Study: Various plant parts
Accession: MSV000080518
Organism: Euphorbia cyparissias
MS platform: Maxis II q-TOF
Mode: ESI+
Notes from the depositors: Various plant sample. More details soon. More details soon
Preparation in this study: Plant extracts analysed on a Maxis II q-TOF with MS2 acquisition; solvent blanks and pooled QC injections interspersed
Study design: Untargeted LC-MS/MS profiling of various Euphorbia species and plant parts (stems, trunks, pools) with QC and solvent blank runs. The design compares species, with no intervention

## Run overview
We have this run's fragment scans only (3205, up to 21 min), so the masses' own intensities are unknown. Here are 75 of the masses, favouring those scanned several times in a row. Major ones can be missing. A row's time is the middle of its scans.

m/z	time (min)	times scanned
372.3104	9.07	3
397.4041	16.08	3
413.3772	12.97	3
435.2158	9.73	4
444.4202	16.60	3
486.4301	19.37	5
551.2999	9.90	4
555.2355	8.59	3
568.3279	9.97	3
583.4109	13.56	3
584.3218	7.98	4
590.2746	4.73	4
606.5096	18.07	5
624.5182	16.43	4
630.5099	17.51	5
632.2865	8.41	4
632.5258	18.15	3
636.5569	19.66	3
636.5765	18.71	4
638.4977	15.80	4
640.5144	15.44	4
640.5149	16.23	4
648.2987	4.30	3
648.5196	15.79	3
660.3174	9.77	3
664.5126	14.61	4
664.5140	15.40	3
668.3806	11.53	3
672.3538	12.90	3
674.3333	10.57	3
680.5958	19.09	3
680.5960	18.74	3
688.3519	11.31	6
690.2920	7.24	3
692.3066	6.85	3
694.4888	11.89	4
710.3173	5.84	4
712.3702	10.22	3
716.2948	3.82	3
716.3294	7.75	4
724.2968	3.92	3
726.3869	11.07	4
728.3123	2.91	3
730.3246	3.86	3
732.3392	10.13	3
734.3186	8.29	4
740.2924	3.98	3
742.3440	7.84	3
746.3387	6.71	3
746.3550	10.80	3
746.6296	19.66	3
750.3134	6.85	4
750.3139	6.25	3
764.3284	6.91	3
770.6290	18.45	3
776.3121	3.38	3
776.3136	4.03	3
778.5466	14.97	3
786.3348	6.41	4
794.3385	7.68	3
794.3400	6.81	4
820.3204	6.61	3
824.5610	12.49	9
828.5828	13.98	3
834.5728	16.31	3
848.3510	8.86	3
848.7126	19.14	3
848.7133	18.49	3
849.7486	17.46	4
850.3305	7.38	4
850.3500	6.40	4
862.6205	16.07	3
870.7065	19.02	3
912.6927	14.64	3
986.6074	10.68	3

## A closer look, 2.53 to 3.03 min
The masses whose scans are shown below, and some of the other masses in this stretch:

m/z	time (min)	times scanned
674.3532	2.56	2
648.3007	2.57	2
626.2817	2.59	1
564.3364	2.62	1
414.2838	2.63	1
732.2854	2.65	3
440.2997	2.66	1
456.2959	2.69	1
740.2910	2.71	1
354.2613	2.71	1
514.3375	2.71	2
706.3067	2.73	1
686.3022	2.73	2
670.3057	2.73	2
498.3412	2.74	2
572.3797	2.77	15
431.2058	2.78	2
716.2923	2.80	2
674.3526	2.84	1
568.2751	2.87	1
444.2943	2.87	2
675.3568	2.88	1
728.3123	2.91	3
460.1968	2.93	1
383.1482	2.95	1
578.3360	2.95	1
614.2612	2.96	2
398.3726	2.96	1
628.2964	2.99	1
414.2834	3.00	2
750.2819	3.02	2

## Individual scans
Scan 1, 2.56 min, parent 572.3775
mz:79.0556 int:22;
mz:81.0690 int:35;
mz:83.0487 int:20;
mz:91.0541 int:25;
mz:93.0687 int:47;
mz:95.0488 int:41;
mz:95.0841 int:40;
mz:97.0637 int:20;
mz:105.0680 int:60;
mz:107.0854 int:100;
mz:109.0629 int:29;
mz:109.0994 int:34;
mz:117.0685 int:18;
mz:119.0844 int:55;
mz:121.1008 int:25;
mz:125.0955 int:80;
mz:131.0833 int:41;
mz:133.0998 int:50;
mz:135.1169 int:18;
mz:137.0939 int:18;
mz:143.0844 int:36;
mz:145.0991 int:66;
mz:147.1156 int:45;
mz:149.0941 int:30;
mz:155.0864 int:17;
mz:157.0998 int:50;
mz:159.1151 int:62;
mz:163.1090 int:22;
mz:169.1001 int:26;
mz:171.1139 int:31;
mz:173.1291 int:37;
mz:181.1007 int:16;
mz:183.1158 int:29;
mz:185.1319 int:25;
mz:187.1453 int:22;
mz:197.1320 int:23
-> Ion formula C30H54NO9+; adduct and structure open. This scan alone may not settle the call.

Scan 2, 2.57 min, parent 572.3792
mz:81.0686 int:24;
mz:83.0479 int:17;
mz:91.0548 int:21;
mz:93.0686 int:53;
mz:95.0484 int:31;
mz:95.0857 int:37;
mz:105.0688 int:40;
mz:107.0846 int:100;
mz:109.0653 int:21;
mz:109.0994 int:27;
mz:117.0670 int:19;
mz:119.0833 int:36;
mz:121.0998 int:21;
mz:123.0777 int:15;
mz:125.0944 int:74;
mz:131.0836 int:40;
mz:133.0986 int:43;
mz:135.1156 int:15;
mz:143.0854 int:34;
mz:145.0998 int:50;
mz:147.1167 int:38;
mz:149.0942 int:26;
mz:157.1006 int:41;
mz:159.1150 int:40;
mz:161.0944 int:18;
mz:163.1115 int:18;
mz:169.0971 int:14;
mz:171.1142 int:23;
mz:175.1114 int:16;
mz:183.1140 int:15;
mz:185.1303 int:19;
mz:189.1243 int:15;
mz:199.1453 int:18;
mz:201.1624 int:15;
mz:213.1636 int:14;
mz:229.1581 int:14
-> C30H54NO9+; most likely C30H50O9 as [M+NH4]+. No structure assigned. (p = 0.90).
Fragment ions: 81.0686: C6H9+ | 83.0479: C5H7O+ | 91.0548: C7H7+ | 93.0686: C7H9+ | 95.0484: C6H7O+ | 95.0857: C7H11+ | 105.0688: C8H9+ | 107.0846: C8H11+ | 109.0653: C7H9O+ | 135.1156: C10H15+ | 143.0854: C11H11+ | 147.1167: C11H15+ | 157.1006: C12H13+ | 163.1115: C11H15O+ | 175.1114: C12H15O+ | 201.1624: C15H21+ | 213.1636: C16H21+ | 229.1581: C16H21O+

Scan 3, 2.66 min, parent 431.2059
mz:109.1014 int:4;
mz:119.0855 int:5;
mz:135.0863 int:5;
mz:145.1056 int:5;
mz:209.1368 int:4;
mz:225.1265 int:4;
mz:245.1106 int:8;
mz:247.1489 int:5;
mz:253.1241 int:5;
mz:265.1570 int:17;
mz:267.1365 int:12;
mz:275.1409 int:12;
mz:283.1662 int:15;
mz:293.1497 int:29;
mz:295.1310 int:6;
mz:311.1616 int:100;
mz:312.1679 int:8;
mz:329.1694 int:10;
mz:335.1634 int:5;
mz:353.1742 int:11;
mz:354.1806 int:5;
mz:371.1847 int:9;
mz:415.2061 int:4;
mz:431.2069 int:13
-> Ion formula C24H31O7+; adduct and structure open.

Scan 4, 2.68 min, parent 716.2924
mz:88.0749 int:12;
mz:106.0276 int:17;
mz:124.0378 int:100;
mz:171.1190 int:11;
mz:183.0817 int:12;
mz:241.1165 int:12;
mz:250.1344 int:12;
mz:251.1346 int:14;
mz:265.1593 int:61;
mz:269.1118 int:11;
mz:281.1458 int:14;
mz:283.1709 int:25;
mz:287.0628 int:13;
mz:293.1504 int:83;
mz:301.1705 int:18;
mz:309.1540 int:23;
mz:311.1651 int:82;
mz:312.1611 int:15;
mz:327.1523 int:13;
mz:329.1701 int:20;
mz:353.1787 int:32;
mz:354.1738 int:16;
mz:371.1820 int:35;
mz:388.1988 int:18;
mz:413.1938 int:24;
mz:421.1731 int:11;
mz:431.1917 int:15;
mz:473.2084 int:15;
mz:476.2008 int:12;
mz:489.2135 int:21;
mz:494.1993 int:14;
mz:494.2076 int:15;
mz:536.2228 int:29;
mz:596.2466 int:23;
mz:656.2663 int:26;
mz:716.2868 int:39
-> Tentative composition C36H46NO14+. (p = 0.78).
Fragment ions: 88.0749: C4H10NO+ | 106.0276: C6H4NO+ | 183.0817: C13H11O+ | 250.1344: C18H18O+• | 265.1593: C19H21O+ | 283.1709: C19H23O2+ | 309.1540: C13H25O8+ | 311.1651: C20H23O3+ | 312.1611: C19H22NO3+ | 353.1787: C15H29O9+ | 354.1738: C14H28NO9+ | 371.1820: C29H23+ | 388.1988: C18H30NO8+ | 413.1938: C24H29O6+ | 431.1917: C20H31O10+ | 473.2084: C33H29O3+ | 476.2008: C17H34NO14+ | 489.2135: C26H33O9+ | 596.2466: C32H38NO10+ | 656.2663: C34H42NO12+ loss of C2H4O2 | 716.2868: C36H46NO14+ (precursor)

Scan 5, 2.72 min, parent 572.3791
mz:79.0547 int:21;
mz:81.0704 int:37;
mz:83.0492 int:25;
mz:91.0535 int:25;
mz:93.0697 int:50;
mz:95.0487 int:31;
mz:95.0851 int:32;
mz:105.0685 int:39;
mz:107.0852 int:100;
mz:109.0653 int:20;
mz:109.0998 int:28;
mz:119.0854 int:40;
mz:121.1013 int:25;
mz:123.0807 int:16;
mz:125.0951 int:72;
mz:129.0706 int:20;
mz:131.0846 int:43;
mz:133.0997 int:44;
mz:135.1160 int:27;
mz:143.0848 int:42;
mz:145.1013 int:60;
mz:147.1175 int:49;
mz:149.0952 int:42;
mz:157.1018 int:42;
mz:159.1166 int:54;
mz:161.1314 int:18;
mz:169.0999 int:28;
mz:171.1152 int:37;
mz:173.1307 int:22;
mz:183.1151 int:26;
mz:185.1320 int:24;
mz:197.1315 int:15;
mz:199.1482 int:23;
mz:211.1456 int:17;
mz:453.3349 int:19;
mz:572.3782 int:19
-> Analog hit: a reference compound | C=C1C(OC2OC(CO)C(O)C(O)C2O)CC2C(C)(C)C(O)CCC2(C)C1CCC(C)=CCO | [M+NH4]+ | delta +70.0419 | +C4H6O. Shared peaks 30, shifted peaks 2. Likely C30H50O9, observed as [M+NH4]+. The scaffold is a hypothesis.
Fragment ions: 79.0547: C6H7+ | 81.0704: C6H9+ | 91.0535: C7H7+ | 93.0697: C7H9+ | 95.0851: C7H11+ | 107.0852: C8H11+ | 109.0653: C7H9O+ | 119.0854: C9H11+ | 121.1013: C9H13+ | 125.0951: C8H13O+ | 129.0706: C10H9+ | 131.0846: C10H11+ | 135.1160: C10H15+ | 143.0848: C11H11+ | 145.1013: C11H13+ | 147.1175: C11H15+ | 149.0952: C10H13O+ | 157.1018: C12H13+ | 159.1166: C12H15+ | 161.1314: C12H17+ | 169.0999: C13H13+ | 185.1320: C14H17+ | 197.1315: C15H17+ | 199.1482: C15H19+ | 572.3782: C30H54NO9+ (precursor)

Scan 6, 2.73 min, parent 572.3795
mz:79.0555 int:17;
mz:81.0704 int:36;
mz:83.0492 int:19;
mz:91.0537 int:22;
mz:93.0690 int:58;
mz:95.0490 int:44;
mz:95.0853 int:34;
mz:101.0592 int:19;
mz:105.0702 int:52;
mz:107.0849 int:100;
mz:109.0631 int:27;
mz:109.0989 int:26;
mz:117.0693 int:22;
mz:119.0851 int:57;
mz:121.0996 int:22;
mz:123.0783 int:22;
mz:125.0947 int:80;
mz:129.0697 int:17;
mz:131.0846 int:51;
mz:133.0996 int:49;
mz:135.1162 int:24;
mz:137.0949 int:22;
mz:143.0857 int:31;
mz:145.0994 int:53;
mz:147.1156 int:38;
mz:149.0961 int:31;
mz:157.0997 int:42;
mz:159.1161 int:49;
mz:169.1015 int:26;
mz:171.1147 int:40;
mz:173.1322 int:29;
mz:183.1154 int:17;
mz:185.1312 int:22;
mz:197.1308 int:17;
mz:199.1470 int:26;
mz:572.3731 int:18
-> C30H54NO9+; most likely C30H50O9 as [M+NH4]+. No structure assigned. (p = 0.90).
Fragment ions: 79.0555: C6H7+ | 81.0704: C6H9+ | 83.0492: C5H7O+ | 91.0537: C7H7+ | 93.0690: C7H9+ | 95.0490: C6H7O+ | 95.0853: C7H11+ | 101.0592: C5H9O2+ | 105.0702: C8H9+ | 107.0849: C8H11+ | 117.0693: C9H9+ | 119.0851: C9H11+ | 129.0697: C10H9+ | 131.0846: C10H11+ | 135.1162: C10H15+ | 137.0949: C9H13O+ | 143.0857: C11H11+ | 147.1156: C11H15+ | 149.0961: C10H13O+ | 159.1161: C12H15+ | 169.1015: C13H13+ | 173.1322: C13H17+ | 183.1154: C14H15+ | 185.1312: C14H17+ | 199.1470: C15H19+ | 572.3731: C30H54NO9+ (precursor)

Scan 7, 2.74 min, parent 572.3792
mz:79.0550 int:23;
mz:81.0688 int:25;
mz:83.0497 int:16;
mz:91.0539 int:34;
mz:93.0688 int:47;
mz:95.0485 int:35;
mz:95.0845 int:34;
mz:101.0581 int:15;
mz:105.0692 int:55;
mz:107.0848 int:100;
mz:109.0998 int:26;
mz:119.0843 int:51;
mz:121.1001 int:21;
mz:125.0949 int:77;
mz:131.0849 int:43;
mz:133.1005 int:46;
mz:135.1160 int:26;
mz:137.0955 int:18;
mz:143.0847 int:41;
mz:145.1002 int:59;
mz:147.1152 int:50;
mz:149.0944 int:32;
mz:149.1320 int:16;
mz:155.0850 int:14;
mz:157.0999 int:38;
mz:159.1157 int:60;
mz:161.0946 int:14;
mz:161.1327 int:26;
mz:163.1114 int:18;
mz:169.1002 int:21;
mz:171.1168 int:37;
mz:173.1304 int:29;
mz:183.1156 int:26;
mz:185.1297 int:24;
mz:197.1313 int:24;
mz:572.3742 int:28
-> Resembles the [M+NH4]+ spectrum of a known compound (C=C1C(OC2OC(CO)C(O)C(O)C2O)CC2C(C)(C)C(O)CCC2(C)C1CCC(C)=CCO, m/z 502.3374); the precursor differs by +C4H6O. 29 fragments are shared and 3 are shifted. That gives C30H50O9 ([M+NH4]+). The scaffold is a hypothesis.
Fragment ions: 79.0550: C6H7+ | 81.0688: C6H9+ | 91.0539: C7H7+ | 93.0688: C7H9+ | 95.0845: C7H11+ | 105.0692: C8H9+ | 107.0848: C8H11+ | 119.0843: C9H11+ | 121.1001: C9H13+ | 125.0949: C8H13O+ | 131.0849: C10H11+ | 133.1005: C10H13+ | 135.1160: C10H15+ | 137.0955: C9H13O+ | 143.0847: C11H11+ | 145.1002: C11H13+ | 159.1157: C12H15+ | 161.1327: C12H17+ | 163.1114: C11H15O+ | 169.1002: C13H13+ | 171.1168: C13H15+ | 197.1313: C15H17+ | 572.3742: C30H54NO9+ (precursor)

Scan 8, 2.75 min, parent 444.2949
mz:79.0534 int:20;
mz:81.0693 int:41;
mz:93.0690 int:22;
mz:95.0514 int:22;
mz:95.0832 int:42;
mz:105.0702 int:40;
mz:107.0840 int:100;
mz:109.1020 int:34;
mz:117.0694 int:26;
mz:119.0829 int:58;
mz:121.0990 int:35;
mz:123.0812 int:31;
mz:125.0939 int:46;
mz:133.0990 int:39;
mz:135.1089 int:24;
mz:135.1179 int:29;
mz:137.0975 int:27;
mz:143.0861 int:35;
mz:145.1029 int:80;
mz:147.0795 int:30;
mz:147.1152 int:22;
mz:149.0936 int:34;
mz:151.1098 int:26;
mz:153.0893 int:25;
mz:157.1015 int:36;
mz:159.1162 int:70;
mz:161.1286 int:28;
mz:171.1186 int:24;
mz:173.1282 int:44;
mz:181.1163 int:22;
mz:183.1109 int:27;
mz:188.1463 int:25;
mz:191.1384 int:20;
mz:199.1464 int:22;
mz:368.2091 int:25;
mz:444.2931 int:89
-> Ion formula C23H42NO7+; adduct and structure open. This scan alone may not settle the call. Much of the strong signal is not assigned to this ion.

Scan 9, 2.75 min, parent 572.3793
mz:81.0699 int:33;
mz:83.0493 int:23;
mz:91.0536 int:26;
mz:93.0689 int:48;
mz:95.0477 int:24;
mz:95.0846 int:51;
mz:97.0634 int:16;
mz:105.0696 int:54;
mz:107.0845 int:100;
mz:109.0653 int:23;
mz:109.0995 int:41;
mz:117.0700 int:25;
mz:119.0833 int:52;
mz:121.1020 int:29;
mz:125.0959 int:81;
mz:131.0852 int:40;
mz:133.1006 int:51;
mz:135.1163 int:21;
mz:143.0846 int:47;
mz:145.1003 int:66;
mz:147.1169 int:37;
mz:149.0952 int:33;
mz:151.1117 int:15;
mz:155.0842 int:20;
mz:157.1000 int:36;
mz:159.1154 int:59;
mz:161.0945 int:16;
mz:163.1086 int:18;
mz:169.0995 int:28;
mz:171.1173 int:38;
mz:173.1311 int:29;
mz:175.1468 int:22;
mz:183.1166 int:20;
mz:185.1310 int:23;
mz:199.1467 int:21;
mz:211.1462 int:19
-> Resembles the [M+NH4]+ spectrum of a known compound (C=C1C(OC2OC(CO)C(O)C(O)C2O)CC2C(C)(C)C(O)CCC2(C)C1CCC(C)=CCO, m/z 502.3374); the precursor differs by +C4H6O. 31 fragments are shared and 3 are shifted. Ion C30H54NO9+, neutral C30H50O9. The link is tentative.
Fragment ions: 81.0699: C6H9+ | 91.0536: C7H7+ | 93.0689: C7H9+ | 95.0846: C7H11+ | 105.0696: C8H9+ | 107.0845: C8H11+ | 109.0653: C7H9O+ | 117.0700: C9H9+ | 121.1020: C9H13+ | 125.0959: C8H13O+ | 131.0852: C10H11+ | 133.1006: C10H13+ | 135.1163: C10H15+ | 143.0846: C11H11+ | 145.1003: C11H13+ | 147.1169: C11H15+ | 149.0952: C10H13O+ | 151.1117: C10H15O+ | 157.1000: C12H13+ | 171.1173: C13H15+ | 173.1311: C13H17+ | 175.1468: C13H19+ | 185.1310: C14H17+ | 199.1467: C15H19+

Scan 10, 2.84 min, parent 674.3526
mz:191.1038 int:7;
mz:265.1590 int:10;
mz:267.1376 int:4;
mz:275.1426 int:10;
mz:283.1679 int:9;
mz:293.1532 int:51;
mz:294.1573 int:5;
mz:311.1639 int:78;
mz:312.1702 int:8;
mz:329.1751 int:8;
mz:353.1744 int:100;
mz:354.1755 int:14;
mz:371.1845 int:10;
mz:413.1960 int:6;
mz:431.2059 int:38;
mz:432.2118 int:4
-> C36H52NO11+; most likely C36H48O11 as [M+NH4]+. No structure assigned. (p = 0.78).
Fragment ions: 265.1590: C19H21O+ | 267.1376: C18H19O2+ | 275.1426: C20H19O+ | 283.1679: C19H23O2+ | 293.1532: C20H21O2+ | 311.1639: C20H23O3+ | 329.1751: C20H25O4+ | 353.1744: C22H25O4+ | 371.1845: C22H27O5+ | 413.1960: C24H29O6+ | 431.2059: C24H31O7+

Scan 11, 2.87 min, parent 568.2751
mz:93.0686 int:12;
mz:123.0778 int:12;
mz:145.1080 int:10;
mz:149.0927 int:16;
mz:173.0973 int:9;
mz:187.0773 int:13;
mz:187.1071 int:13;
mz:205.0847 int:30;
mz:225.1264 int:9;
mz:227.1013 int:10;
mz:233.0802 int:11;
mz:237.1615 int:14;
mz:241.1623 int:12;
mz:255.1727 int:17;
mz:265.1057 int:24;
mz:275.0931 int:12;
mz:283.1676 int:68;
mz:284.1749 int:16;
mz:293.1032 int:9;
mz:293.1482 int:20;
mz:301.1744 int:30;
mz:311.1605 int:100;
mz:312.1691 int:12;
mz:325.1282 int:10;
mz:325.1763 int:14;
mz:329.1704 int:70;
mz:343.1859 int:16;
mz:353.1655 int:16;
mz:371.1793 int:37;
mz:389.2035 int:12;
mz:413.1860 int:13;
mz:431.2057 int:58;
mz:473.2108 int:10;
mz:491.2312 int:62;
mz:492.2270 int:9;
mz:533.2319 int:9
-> Ion formula C28H42NO11+; adduct and structure open. (p = 0.99).
Fragment ions: 93.0686: C7H9+ | 173.0973: C12H13O+ | 205.0847: C12H13O3+ | 225.1264: C16H17O+ | 233.0802: C13H13O4+ | 255.1727: C18H23O+ | 265.1057: C14H17O5+ | 275.0931: C15H15O5+ | 283.1676: C19H23O2+ | 284.1749: C19H24O2+• | 293.1032: C15H17O6+ | 325.1282: C16H21O7+ | 389.2035: C15H33O11+ | 431.2057: C24H31O7+ | 491.2312: C26H35O9+ loss of C2H7NO2

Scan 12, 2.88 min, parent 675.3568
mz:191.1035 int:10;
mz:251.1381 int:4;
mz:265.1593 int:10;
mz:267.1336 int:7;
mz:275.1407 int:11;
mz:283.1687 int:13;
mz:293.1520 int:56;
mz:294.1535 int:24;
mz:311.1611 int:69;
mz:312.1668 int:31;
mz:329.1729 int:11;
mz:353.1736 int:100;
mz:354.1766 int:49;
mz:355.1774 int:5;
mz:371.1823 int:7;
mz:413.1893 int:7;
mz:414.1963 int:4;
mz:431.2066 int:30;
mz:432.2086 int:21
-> Tentative composition C36H52NO11+. What was isolated is the M+1 isotope of that ion. (p = 0.74)

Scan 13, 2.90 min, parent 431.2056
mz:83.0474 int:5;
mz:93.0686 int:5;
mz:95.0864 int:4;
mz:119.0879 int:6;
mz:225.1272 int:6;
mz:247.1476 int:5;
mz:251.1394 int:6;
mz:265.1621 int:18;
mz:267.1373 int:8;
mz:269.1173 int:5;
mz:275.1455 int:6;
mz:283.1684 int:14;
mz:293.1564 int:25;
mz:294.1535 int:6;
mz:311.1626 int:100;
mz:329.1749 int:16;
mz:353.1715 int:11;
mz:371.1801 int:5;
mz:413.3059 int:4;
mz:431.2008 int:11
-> Ion formula C24H31O7+; adduct and structure open. Possibly formed in the source. (p = 0.92).
Fragment ions: 95.0864: C7H11+ | 225.1272: C16H17O+ | 247.1476: C19H19+ | 267.1373: C18H19O2+ | 269.1173: C17H17O3+ | 283.1684: C19H23O2+ | 311.1626: C20H23O3+ | 329.1749: C20H25O4+

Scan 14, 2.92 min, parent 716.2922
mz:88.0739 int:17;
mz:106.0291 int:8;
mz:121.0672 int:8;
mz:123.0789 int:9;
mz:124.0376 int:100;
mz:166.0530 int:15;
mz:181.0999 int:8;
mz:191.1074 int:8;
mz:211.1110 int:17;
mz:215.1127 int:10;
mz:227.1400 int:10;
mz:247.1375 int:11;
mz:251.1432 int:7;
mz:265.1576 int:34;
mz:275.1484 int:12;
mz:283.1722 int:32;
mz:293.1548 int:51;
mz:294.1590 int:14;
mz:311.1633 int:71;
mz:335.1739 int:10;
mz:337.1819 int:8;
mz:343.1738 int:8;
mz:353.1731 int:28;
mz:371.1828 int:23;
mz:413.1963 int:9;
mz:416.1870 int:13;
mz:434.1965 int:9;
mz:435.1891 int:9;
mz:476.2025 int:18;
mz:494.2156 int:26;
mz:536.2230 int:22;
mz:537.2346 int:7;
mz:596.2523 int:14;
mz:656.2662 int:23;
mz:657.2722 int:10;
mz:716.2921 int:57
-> Tentative composition C36H46NO14+. (p = 0.52).
Fragment ions: 106.0291: C6H4NO+ | 181.0999: C14H13+ | 191.1074: C12H15O2+ | 211.1110: C15H15O+ | 247.1375: C18H17N+• | 251.1432: C18H19O+ | 265.1576: C19H21O+ | 275.1484: C13H23O6+ | 293.1548: C20H21O2+ | 311.1633: C20H23O3+ | 343.1738: C17H27O7+ | 353.1731: C22H25O4+ | 371.1828: C22H27O5+ | 413.1963: C24H29O6+ | 416.1870: C26H26NO4+ | 434.1965: C26H28NO5+ | 476.2025: C25H32O9+• | 494.2156: C28H32NO7+ | 537.2346: C27H37O11+ | 596.2523: C32H38NO10+ | 656.2662: C34H42NO12+ loss of C2H4O2 | 716.2921: C36H46NO14+ (precursor)

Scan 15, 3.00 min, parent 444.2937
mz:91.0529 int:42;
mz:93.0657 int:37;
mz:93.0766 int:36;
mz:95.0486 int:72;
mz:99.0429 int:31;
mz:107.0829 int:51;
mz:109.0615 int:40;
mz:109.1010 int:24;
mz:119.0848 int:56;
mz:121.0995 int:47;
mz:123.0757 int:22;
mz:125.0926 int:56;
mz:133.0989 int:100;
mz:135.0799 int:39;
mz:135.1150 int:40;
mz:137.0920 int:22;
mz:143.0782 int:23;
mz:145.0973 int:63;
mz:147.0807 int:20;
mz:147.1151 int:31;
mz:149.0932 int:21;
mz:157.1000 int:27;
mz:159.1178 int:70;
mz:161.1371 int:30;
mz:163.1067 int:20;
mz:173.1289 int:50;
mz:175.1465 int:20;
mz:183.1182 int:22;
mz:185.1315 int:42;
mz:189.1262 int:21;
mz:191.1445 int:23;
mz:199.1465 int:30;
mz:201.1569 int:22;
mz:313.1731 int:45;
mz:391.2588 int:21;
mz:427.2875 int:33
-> Tentative composition C23H42NO7+. This scan alone may not settle the call. Much of the strong signal is not assigned to this ion.

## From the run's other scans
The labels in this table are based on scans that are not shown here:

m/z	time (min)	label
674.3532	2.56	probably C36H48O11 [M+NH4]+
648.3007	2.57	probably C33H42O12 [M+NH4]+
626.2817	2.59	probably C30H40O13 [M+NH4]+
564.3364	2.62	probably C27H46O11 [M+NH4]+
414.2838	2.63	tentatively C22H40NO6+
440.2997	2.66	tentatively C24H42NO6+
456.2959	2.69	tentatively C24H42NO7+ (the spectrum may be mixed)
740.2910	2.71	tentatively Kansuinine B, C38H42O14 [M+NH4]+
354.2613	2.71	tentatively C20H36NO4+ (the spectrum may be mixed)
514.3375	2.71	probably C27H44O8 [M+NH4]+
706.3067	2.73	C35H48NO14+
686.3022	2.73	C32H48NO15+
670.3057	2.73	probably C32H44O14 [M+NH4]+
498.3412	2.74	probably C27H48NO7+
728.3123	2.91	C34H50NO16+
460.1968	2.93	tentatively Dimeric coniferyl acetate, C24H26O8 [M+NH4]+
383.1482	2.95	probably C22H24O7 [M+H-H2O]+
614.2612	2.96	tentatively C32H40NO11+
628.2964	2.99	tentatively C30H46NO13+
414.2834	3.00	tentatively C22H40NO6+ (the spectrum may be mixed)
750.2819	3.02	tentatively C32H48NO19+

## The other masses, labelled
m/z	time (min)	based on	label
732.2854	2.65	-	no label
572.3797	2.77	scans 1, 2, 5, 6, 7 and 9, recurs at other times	probably C30H50O9 [M+NH4]+ (perhaps background, or a peak's tail)
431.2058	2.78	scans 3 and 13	probably C24H31O7+
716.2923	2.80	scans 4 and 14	tentatively C36H46NO14+
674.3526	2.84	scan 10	probably C36H48O11 [M+NH4]+
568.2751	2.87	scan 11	C28H42NO11+
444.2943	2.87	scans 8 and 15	probably C23H42NO7+ (the spectrum may be mixed)
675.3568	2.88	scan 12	perhaps an isotope peak of C36H52NO11+
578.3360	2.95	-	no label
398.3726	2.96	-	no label